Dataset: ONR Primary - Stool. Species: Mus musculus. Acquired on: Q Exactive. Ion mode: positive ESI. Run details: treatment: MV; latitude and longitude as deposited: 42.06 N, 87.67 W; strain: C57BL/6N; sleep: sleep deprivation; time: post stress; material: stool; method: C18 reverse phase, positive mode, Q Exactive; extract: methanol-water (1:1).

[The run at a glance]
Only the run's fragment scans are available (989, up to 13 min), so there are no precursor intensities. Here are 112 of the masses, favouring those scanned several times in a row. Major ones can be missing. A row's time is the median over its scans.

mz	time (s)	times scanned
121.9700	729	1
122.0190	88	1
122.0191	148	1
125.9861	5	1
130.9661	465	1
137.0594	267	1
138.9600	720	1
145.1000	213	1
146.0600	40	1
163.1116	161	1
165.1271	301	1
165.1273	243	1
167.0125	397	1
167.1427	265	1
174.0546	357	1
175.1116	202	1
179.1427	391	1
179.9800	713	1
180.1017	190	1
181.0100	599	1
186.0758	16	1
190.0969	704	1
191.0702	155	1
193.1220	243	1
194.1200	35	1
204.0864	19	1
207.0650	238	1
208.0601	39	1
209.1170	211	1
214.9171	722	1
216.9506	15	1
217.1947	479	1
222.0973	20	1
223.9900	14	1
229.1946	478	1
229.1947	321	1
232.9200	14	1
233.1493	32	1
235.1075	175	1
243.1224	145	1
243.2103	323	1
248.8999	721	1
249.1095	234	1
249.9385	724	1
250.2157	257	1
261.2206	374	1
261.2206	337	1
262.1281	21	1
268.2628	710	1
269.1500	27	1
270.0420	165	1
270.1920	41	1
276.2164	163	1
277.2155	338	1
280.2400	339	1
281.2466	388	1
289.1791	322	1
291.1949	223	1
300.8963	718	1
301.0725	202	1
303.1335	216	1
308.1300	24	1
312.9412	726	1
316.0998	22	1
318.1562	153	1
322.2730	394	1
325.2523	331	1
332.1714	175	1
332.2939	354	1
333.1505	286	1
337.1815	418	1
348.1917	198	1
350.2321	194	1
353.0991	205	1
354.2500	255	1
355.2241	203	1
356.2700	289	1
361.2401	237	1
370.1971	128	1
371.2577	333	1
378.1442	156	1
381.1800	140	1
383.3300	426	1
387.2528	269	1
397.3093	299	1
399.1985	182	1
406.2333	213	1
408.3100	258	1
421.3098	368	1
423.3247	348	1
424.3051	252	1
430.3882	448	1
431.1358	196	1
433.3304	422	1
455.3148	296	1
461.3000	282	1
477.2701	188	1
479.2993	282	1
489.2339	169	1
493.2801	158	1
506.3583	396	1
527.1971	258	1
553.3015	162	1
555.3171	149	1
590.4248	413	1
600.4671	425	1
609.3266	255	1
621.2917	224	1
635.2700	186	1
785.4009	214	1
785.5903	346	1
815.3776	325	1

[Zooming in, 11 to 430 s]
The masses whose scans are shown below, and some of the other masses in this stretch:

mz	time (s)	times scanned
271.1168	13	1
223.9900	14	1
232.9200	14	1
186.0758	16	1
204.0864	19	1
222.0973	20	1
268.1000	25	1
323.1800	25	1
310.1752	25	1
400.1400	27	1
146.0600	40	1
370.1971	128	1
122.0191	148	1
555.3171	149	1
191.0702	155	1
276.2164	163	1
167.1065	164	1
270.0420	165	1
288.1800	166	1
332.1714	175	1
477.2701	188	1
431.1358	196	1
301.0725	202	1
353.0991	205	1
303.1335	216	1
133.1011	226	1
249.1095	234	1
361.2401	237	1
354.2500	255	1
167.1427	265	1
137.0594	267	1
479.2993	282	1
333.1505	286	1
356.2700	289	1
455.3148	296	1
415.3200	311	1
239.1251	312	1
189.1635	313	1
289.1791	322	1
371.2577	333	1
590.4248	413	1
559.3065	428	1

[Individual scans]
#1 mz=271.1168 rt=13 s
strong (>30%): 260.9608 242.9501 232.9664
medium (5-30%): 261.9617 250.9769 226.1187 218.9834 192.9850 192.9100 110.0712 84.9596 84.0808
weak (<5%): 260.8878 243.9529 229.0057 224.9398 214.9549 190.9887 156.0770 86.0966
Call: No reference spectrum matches. No formula scored well. By mass alone: 110.0712 C5H8N3+, 84.0808 C5H10N+.

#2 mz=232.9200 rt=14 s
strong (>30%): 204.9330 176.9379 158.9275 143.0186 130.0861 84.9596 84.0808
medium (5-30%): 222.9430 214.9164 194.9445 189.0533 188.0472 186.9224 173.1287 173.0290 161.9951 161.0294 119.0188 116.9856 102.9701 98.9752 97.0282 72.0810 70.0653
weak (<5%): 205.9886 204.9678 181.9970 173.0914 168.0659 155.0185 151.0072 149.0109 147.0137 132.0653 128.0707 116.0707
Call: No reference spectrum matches. No formula scored well.

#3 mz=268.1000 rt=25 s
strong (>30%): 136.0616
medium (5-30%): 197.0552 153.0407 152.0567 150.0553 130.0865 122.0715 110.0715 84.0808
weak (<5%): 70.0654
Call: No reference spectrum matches. No formula scored well. By mass alone: 130.0865 C6H12NO2+, 84.0808 C5H10N+.

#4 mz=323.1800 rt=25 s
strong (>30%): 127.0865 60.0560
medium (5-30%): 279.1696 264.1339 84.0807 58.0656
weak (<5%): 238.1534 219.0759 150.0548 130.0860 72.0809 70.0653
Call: Ion formula probably C14H23N6O3+. Confidence 0.58.
Assigned peaks:
m/z 58.0656 C3H8N+
m/z 72.0809 C4H10N+
m/z 84.0807 C5H10N+
m/z 127.0865 C6H11N2O+ loss of C8H12N4O2
m/z 130.0860 C6H12NO2+ loss of C8H11N5O
m/z 264.1339 C13H18N3O3+ loss of CH5N3

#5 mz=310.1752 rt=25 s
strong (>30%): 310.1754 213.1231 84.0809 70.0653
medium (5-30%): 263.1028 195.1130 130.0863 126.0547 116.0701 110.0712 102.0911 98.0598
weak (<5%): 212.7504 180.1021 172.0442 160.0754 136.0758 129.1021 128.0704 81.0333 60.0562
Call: Likely Pro-Pro-Pro, O=C(O)C1CCCN1C(=O)C1CCCN1C(=O)C1CCCN1 or a close isomer (C15H23N3O4, [M+H]+). Confidence 0.77. Class: Polypeptides.
Assigned peaks:
m/z 70.0653 C4H8N+
m/z 84.0809 C5H10N+
m/z 98.0598 C5H8NO+
m/z 102.0911 C5H12NO+
m/z 110.0712 C5H8N3+
m/z 116.0701 C5H10NO2+ loss of C10H14N2O2
m/z 126.0547 C6H8NO2+ loss of C9H16N2O2
m/z 128.0704 C6H10NO2+ loss of C9H14N2O2
m/z 130.0863 C6H12NO2+ loss of C9H12N2O2
m/z 136.0758 C8H10NO+ loss of C7H14N2O3
m/z 195.1130 C10H15N2O2+ loss of C5H9NO2
m/z 213.1231 C10H17N2O3+ loss of C5H7NO
m/z 310.1754 C15H24N3O4+ (precursor)

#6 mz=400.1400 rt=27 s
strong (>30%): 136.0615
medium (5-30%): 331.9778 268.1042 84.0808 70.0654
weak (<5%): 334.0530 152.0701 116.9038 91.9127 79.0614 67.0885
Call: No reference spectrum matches. No formula scored well. By mass alone: 136.0615 C5H6N5+, 84.0808 C5H10N+, 70.0654 C4H8N+.

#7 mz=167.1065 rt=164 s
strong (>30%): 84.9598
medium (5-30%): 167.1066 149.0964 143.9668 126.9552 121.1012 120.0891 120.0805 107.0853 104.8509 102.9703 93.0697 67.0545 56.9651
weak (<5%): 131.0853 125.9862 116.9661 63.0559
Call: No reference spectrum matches. No formula scored well. Precursor loses H2O to 149.0964, C2H4O2 to 107.0853. By mass alone: 149.0964 C10H13O+, 121.1012 C9H13+, 120.0805 C8H10N+, 107.0853 C8H11+, 93.0697 C7H9+, 67.0545 C5H7+.

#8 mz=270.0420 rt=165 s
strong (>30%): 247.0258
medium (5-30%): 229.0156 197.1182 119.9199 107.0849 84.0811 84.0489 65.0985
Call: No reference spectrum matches. No formula scored well. By mass alone: 107.0849 C8H11+, 84.0811 C5H10N+.

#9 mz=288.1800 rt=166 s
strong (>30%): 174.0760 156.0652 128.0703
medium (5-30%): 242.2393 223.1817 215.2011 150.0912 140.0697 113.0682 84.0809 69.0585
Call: Ion C14H26NO5+, likely [M+H]+ of C14H25NO5; structure open. Confidence 0.88. Class: Carboxylic acids and derivatives.
Assigned peaks:
m/z 84.0809 C5H10N+
m/z 128.0703 C6H10NO2+ loss of C8H16O3
m/z 140.0697 C7H10NO2+ loss of C7H16O3
m/z 150.0912 C9H12NO+
m/z 156.0652 C7H10NO3+ loss of C7H16O2
m/z 174.0760 C7H12NO4+ loss of C7H14O

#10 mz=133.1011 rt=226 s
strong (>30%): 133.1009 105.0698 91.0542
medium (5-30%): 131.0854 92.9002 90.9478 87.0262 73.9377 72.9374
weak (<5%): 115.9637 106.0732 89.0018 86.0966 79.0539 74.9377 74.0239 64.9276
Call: Ion formula C10H13+; adduct and structure open. This scan alone may not settle the call. Confidence 0.97.
Assigned peaks:
m/z 91.0542 C7H7+ loss of C3H6
m/z 105.0698 C8H9+ loss of C2H4
m/z 133.1009 C10H13+ (precursor)

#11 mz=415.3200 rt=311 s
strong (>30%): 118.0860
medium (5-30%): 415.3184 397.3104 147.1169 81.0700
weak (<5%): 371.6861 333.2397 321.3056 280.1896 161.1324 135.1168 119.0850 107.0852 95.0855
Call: Ion formula C27H43O3+; adduct and structure open. This scan alone may not settle the call. Some main peaks are unassigned, so the spectrum may be mixed.

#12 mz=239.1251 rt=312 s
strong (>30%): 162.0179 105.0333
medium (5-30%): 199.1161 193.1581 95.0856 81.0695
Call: Ion formula probably C11H20NaO4+. This spectrum alone may not be enough to confirm it. Confidence 0.52.
Assigned peaks:
m/z 81.0695 C6H9+ loss of C5H11NaO4
m/z 95.0856 C7H11+ loss of C4H9NaO4
m/z 105.0333 C7H5O+

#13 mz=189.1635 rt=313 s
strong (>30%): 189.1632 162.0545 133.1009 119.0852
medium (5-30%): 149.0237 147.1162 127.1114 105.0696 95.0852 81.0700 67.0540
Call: Ion formula C14H21+; adduct and structure open. Confidence 1.00.
Structure candidates for C14H22O [M+H-H2O]+, most likely first:
C=C(C)C1CCC2(C)CCC(O)C=C2C1 (0.09)
CC1(O)CCC2C=CCC3C(C21)C3(C)C (in silico) (0.03)
CC1=CC2(C=CC(C)O2)C(C(C)C)CC1 (0.03)
not listed (0.85)
Assigned peaks:
m/z 67.0540 C5H7+ loss of C9H14
m/z 81.0700 C6H9+ loss of C8H12
m/z 95.0852 C7H11+ loss of C7H10
m/z 105.0696 C8H9+ loss of C6H12
m/z 119.0852 C9H11+ loss of C5H10
m/z 133.1009 C10H13+ loss of C4H8
m/z 147.1162 C11H15+ loss of C3H6
m/z 189.1632 C14H21+ (precursor)

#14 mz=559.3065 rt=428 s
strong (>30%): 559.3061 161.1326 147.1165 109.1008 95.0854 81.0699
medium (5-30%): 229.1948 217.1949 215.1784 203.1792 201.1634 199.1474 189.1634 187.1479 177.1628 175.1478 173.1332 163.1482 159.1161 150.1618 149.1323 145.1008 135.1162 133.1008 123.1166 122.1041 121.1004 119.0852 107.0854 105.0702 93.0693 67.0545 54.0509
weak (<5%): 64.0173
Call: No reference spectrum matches. Formula candidates: C23H47N2O13+, score 0.24. By mass alone: 163.1482 C12H19+, 161.1326 C12H17+, 159.1161 C12H15+, 149.1323 C11H17+, 147.1165 C11H15+, 145.1008 C11H13+, 135.1162 C10H15+, 133.1008 C10H13+, 123.1166 C9H15+, 121.1004 C9H13+, 119.0852 C9H11+, 109.1008 C8H13+, 107.0854 C8H11+, 105.0702 C8H9+, 95.0854 C7H11+, 93.0693 C7H9+, 81.0699 C6H9+, 67.0545 C5H7+.

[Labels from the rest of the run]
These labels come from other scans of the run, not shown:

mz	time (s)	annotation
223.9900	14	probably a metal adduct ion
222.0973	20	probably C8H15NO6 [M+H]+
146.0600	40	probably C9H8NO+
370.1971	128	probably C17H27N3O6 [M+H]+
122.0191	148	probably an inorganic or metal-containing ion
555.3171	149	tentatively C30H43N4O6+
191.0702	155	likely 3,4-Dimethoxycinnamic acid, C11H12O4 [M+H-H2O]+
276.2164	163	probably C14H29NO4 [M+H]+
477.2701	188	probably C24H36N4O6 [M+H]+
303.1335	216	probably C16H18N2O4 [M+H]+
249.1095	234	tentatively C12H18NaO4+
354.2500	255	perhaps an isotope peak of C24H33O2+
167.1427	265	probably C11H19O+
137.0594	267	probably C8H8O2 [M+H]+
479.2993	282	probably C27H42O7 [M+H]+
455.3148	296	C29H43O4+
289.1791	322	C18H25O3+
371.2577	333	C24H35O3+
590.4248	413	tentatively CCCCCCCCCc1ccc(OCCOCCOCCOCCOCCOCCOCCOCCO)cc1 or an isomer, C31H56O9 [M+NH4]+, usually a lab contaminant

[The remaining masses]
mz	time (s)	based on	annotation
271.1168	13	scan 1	unknown
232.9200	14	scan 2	unknown
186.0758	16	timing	probably [M+H-2H2O]+ of the molecule that gives 222.0973 (C8H15NO6)
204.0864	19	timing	probably [M+H-H2O]+ of the molecule that gives 222.0973 (C8H15NO6)
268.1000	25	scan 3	unknown
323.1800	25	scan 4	tentatively C14H23N6O3+
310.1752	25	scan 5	likely Pro-Pro-Pro or an isomer, C15H23N3O4 [M+H]+
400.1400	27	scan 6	unknown
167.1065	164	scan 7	unknown
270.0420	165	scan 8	unknown
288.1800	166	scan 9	probably C14H25NO5 [M+H]+
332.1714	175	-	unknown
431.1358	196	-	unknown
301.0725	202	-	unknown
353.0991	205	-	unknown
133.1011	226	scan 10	probably C10H13+
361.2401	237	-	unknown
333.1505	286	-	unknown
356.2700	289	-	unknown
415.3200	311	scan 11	probably C27H43O3+ (the spectrum may be mixed)
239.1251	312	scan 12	tentatively C11H20NaO4+
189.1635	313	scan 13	C14H21+
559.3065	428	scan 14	unknown

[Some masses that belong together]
- At 20 s, 3 masses probably come from one molecule, C8H15NO6: 222.0973 [M+H]+, 204.0864 [M+H-H2O]+ and 186.0758 [M+H-2H2O]+.